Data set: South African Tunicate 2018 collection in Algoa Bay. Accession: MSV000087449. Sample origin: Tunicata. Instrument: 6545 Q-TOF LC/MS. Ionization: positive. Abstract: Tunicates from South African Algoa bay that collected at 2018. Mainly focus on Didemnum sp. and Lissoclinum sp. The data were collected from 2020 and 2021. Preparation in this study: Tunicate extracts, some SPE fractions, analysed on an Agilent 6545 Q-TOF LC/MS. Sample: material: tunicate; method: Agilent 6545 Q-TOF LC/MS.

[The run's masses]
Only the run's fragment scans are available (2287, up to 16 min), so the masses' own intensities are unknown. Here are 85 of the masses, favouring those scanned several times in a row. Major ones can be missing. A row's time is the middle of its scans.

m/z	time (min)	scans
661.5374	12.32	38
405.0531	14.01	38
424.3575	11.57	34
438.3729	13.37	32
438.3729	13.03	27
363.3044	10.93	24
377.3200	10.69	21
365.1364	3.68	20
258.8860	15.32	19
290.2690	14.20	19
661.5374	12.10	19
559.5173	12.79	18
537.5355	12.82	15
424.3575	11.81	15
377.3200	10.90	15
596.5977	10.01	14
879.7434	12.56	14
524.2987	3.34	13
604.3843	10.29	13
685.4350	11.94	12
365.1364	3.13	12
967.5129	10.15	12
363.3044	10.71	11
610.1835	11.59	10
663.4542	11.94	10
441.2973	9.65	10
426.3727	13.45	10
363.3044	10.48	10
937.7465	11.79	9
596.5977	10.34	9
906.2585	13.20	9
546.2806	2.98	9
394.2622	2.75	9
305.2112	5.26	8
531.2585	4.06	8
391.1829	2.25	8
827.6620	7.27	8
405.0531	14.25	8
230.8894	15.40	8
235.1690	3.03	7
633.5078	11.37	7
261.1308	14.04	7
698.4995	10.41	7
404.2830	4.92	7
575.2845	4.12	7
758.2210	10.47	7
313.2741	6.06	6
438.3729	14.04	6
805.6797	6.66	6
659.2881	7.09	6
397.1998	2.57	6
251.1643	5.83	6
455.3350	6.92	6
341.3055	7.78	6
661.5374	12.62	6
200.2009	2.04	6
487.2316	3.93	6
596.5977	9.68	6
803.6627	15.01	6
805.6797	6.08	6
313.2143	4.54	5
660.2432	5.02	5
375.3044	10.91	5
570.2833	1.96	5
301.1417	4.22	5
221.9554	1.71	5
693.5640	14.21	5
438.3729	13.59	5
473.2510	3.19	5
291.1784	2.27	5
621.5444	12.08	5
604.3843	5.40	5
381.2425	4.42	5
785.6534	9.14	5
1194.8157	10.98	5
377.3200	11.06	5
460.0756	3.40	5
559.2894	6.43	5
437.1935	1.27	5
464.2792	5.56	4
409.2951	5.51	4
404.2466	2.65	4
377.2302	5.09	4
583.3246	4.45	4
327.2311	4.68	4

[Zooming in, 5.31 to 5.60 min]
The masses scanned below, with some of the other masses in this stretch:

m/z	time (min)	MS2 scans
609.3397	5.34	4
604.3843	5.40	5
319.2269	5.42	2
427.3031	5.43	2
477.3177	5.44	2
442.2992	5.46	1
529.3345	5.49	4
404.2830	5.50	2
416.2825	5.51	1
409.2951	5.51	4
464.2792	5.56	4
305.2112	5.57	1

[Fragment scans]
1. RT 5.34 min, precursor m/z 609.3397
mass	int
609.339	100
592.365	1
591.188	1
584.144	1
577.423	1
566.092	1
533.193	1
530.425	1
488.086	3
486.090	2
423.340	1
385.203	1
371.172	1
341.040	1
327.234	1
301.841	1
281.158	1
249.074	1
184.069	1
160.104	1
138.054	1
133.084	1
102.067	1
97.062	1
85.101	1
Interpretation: Tentative composition C34H50NaO8+. A better scan would help confirm this.

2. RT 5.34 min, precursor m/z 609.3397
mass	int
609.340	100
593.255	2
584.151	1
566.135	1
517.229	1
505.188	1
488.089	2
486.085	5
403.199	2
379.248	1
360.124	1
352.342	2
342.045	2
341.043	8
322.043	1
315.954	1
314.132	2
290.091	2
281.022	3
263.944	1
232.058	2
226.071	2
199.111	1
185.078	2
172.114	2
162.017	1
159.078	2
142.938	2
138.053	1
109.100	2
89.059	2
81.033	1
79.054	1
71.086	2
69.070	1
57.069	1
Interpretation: Tentative composition C34H50NaO8+.

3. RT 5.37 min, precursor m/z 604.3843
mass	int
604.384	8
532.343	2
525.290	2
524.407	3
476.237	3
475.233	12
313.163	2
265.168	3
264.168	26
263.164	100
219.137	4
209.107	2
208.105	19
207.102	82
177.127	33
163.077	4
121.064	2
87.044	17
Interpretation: [M+NH4]+ of C34H50O8, probably Cc1cc(CCC(=O)OCCOCCOCCOC(=O)CCc2cc(C)c(O)c(C(C)(C)C)c2)cc(C(C)(C)C)c1O. (p = 0.74).
Possible structures for C34H50O8 [M+NH4]+ (probability):
  0.74 Cc1cc(CCC(=O)OCCOCCOCCOC(=O)CCc2cc(C)c(O)c(C(C)(C)C)c2)cc(C(C)(C)C)c1O
  0.05 Cc1cc(O)c(C(C)(C)C)cc1CCC(=O)OCCOCCOCCOC(=O)CCc1cc(C(C)(C)C)c(O)cc1C
  0.21 other
Assigned peaks:
  87.044 C4H7O2+
  177.127 C12H17O+
  207.102 C12H15O3+
  263.164 C16H23O3+
  475.233 C26H35O8+
  604.384 precursor

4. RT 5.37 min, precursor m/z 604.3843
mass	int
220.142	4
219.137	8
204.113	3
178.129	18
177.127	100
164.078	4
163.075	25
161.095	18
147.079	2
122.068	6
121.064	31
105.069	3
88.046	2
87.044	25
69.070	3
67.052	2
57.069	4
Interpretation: [M+NH4]+ of C34H50O8, probably Cc1cc(CCC(=O)OCCOCCOCCOC(=O)CCc2cc(C)c(O)c(C(C)(C)C)c2)cc(C(C)(C)C)c1O. (p = 0.71). Likely class: Benzene and substituted derivatives.
Possible structures for C34H50O8 [M+NH4]+ (probability):
  0.71 Cc1cc(CCC(=O)OCCOCCOCCOC(=O)CCc2cc(C)c(O)c(C(C)(C)C)c2)cc(C(C)(C)C)c1O
  0.03 Cc1cc(CCC(=O)OCCOCCOCCOC(=O)CCc2cc(C)c(O)c(C(C)(C)C)c2)cc(CC(C)C)c1O
  0.26 other
Assigned peaks:
  57.069 C4H9+
  87.044 C4H7O2+
  121.064 C8H9O+
  161.095 C11H13O+
  163.075 C10H11O2+
  177.127 C12H17O+
  219.137 C14H19O2+

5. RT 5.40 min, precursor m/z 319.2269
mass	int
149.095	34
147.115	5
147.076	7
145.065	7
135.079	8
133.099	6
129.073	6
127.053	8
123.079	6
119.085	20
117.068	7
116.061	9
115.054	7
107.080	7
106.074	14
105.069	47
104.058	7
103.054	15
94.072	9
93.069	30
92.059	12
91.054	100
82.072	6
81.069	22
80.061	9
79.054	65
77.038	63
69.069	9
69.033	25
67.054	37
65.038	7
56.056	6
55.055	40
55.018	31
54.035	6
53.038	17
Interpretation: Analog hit: Dihydrotestosterone | CC12CCC3C(CCC4CC(=O)CCC43C)C1CCC2O | [M+H]+ | delta +27.9949 | +CO. Formula C20H30O3, [M+H]+. The formula is firmer than the structure.
Assigned peaks:
  53.038 C4H5+
  55.018 C3H3O+
  55.055 C4H7+
  65.038 C5H5+
  67.054 C5H7+
  69.069 C5H9+
  77.038 C6H5+
  79.054 C6H7+
  81.069 C6H9+
  91.054 C7H7+
  93.069 C7H9+
  103.054 C8H7+
  115.054 C9H7+
  119.085 C9H11+
  145.065 C10H9O+
  149.095 C10H13O+

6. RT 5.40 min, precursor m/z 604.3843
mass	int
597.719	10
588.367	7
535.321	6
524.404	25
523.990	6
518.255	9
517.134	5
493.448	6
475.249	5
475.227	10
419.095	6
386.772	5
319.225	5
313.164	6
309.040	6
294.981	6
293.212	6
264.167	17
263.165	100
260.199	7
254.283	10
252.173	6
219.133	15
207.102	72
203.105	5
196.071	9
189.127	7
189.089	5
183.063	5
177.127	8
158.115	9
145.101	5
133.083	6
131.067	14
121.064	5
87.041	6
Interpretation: Tentatively Cc1cc(CCC(=O)OCCOCCOCCOC(=O)CCc2cc(C)c(O)c(C(C)(C)C)c2)cc(C(C)(C)C)c1O (C34H50O8, [M+NH4]+). (p = 0.63). Likely class: Benzene and substituted derivatives.
Possible structures for C34H50O8 [M+NH4]+ (probability):
  0.63 Cc1cc(CCC(=O)OCCOCCOCCOC(=O)CCc2cc(C)c(O)c(C(C)(C)C)c2)cc(C(C)(C)C)c1O
  0.37 other
Assigned peaks:
  121.064 C8H9O+
  145.101 C11H13+
  177.127 C12H17O+
  189.127 C13H17O+
  203.105 C13H15O2+
  207.102 C12H15O3+
  254.283 C17H36N+
  263.165 C16H23O3+
  293.212 C18H29O3+
  313.164 C16H25O6+
  319.225 C20H31O3+

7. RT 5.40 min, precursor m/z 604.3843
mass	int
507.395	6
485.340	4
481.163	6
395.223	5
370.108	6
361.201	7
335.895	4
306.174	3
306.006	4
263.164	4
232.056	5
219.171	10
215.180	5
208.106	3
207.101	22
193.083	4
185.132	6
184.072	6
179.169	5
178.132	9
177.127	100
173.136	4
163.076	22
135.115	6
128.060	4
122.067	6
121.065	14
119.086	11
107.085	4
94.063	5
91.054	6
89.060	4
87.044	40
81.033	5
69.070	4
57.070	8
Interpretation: Likely formula C34H50O8 ([M+NH4]+, ion C34H54NO8+). (p = 0.90).
Assigned peaks:
  57.070 C4H9+
  69.070 C5H9+
  81.033 C5H5O+
  87.044 C4H7O2+
  91.054 C7H7+
  119.086 C9H11+
  121.065 C8H9O+
  163.076 C10H11O2+
  177.127 C12H17O+
  185.132 C14H17+
  207.101 C12H15O3+
  215.180 C16H23+
  361.201 C21H29O5+

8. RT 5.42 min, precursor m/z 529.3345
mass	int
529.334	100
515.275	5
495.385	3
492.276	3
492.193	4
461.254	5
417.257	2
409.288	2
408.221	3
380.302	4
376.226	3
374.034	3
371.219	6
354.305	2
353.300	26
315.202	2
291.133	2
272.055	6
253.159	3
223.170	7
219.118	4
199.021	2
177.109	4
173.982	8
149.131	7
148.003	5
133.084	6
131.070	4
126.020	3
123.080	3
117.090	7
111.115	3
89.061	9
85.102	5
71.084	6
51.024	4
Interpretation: Losses from the precursor: C6H8O6 to 353.300. Small ions: 85.102 C6H13+, 51.024 C4H3+.

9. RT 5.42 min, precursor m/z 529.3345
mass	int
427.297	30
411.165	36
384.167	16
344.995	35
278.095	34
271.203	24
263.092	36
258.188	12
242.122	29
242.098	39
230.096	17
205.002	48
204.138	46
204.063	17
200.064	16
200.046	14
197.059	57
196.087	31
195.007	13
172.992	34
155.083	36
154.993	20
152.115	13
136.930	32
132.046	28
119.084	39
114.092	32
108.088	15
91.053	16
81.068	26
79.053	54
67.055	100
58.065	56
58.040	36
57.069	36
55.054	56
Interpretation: Small ions: 114.092 C6H12NO+, 67.055 C5H7+, 58.065 C3H8N+, 57.069 C4H9+, 55.054 C4H7+.

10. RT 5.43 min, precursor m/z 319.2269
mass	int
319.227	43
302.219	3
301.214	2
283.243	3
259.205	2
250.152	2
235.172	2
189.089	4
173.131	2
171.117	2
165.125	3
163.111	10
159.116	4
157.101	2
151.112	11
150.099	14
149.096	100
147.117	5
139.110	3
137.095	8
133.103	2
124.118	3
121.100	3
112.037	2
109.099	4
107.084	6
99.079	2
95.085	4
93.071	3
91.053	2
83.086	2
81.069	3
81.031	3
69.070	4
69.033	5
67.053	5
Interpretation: Composition C20H31O3+; not identified further. (p = 1.00).
Assigned peaks:
  69.033 C4H5O+
  107.084 C8H11+
  137.095 C9H13O+
  147.117 C11H15+
  149.096 C10H13O+
  151.112 C10H15O+
  163.111 C11H15O+
  319.227 precursor

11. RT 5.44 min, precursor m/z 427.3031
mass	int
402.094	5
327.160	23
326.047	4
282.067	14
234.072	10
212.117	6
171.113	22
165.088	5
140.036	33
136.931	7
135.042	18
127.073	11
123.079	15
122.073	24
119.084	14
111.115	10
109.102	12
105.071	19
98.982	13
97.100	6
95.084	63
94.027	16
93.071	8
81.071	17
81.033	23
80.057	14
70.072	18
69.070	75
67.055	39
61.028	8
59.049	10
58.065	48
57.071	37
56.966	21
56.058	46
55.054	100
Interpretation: Tentative composition C22H44NaO6+. A better scan would help confirm this. (p = 0.72).
Possible structures for C22H44O6 [M+Na]+ (probability):
  0.29 2-hexadecoxy-6-(hydroxymethyl)oxane-3,4,5-triol, CCCCCCCCCCCCCCCCOC1OC(CO)C(O)C(O)C1O
  0.71 other
Assigned peaks:
  55.054 C4H7+
  57.071 C4H9+
  59.049 C3H7O+
  61.028 C2H5O2+
  67.055 C5H7+
  69.070 C5H9+
  81.033 C5H5O+
  93.071 C7H9+
  119.084 C9H11+
  122.073 C8H10O+•
  123.079 C8H11O+
  127.073 C5H12NaO2+
  165.088 C8H14NaO2+

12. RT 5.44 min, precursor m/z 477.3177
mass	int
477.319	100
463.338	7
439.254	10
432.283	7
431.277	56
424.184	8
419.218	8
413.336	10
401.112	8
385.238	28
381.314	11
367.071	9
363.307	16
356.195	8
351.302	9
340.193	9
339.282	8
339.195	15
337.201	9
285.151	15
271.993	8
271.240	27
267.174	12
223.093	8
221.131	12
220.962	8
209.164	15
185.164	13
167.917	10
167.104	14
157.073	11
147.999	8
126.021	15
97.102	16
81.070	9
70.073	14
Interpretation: Losses from the precursor: C2H6O to 431.277. Small ions: 97.102 C7H13+, 81.070 C6H9+.

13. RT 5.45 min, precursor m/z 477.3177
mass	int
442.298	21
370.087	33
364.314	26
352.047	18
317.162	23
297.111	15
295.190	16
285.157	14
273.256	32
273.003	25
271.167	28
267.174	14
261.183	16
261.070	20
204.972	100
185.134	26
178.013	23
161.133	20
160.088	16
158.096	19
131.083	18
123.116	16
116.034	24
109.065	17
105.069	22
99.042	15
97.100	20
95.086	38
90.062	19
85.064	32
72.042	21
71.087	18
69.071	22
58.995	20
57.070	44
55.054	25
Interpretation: Small ions: 158.096 C11H12N+, 123.116 C9H15+, 116.034 C4H6NO3+, 109.065 C7H9O+, 95.086 C7H11+, 69.071 C5H9+, 57.070 C4H9+, 55.054 C4H7+.

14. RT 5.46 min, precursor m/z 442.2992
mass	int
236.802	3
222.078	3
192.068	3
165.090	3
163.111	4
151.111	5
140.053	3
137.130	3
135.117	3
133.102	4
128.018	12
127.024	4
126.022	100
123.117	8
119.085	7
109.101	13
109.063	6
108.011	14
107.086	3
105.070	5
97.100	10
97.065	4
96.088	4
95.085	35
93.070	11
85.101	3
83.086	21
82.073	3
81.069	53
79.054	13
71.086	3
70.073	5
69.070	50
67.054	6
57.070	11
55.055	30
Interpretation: A weak lead: FA 22:3 amide of taurine, C24H43NO4S, [M+H]+. (p = 0.56).
Assigned peaks:
  55.055 C4H7+
  57.070 C4H9+
  67.054 C5H7+
  69.070 C5H9+
  79.054 C6H7+
  81.069 C6H9+
  83.086 C6H11+
  93.070 C7H9+
  95.085 C7H11+
  97.065 C6H9O+
  97.100 C7H13+
  105.070 C8H9+
  108.011 C2H6NO2S+
  109.101 C8H13+
  119.085 C9H11+
  123.117 C9H15+
  126.022 C2H8NO3S+
  151.111 C10H15O+
  163.111 C11H15O+

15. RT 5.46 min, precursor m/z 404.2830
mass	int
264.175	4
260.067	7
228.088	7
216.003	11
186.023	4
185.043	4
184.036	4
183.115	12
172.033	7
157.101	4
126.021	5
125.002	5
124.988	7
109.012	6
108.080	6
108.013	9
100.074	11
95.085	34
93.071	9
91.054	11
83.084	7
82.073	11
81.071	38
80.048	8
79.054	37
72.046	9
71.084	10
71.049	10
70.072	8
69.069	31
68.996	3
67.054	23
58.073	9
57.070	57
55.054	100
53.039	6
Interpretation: Tentative composition C21H42NO4S+. (p = 0.80).
Assigned peaks:
  53.039 C4H5+
  55.054 C4H7+
  57.070 C4H9+
  67.054 C5H7+
  69.069 C5H9+
  71.049 C4H7O+
  79.054 C6H7+
  81.071 C6H9+
  91.054 C7H7+
  95.085 C7H11+
  126.021 C2H8NO3S+
  157.101 C12H13+

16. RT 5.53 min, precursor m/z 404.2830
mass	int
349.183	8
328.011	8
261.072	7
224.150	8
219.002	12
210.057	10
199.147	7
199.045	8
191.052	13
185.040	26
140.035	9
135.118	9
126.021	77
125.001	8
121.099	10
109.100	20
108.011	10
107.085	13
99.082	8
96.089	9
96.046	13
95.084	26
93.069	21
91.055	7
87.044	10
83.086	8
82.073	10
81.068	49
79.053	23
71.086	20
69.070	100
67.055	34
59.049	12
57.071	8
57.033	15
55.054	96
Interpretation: Likely the lipid FA 19:1 amide of taurine (C21H41NO4S, [M+H]+). (p = 0.74).
Assigned peaks:
  55.054 C4H7+
  57.033 C3H5O+
  59.049 C3H7O+
  67.055 C5H7+
  69.070 C5H9+
  71.086 C5H11+
  79.053 C6H7+
  83.086 C6H11+
  87.044 C4H7O2+
  91.055 C7H7+
  93.069 C7H9+
  107.085 C8H11+
  108.011 C2H6NO2S+
  126.021 C2H8NO3S+
  140.035 C6H6NO3+
  191.052 C11H11OS+

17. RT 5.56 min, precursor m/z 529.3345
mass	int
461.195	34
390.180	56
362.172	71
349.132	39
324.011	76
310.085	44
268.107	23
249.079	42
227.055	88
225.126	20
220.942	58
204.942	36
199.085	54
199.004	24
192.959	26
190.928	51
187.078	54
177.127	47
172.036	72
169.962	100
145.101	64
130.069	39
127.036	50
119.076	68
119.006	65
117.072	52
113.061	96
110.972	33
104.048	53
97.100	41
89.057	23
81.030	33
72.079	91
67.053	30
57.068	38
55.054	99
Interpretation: Small ions: 145.101 C11H13+, 97.100 C7H13+, 55.054 C4H7+.

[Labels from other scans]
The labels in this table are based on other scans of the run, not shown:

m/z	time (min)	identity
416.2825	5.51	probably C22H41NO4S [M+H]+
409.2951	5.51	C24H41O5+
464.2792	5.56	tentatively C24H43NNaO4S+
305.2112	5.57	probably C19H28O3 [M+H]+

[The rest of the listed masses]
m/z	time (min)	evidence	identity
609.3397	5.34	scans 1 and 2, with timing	probably [M+Na]+ of the molecule that gives 604.3843 (C34H50O8), usually a lab contaminant
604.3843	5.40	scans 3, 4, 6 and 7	likely Cc1cc(CCC(=O)OCCOCCOCCOC(=O)CCc2cc(C)c(O)c(C(C)(C)C)c2)cc(C(C)(C)C)c1O, C34H50O8 [M+NH4]+, usually a lab contaminant
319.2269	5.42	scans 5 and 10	probably C20H30O3 [M+H]+
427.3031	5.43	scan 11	tentatively C22H44NaO6+
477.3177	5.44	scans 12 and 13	not assigned
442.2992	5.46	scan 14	tentatively FA 22:3 amide of taurine, C24H43NO4S [M+H]+
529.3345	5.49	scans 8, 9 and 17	not assigned
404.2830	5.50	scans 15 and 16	likely FA 19:1 amide of taurine, C21H41NO4S [M+H]+

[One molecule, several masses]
- At 5.40 min, 2 masses probably come from one molecule, likely Cc1cc(CCC(=O)OCCOCCOCCOC(=O)CCc2cc(C)c(O)c(C(C)(C)C)c2)cc(C(C)(C)C)c1O (C34H50O8), usually a lab contaminant: 604.3843 [M+NH4]+ and 609.3397 [M+Na]+.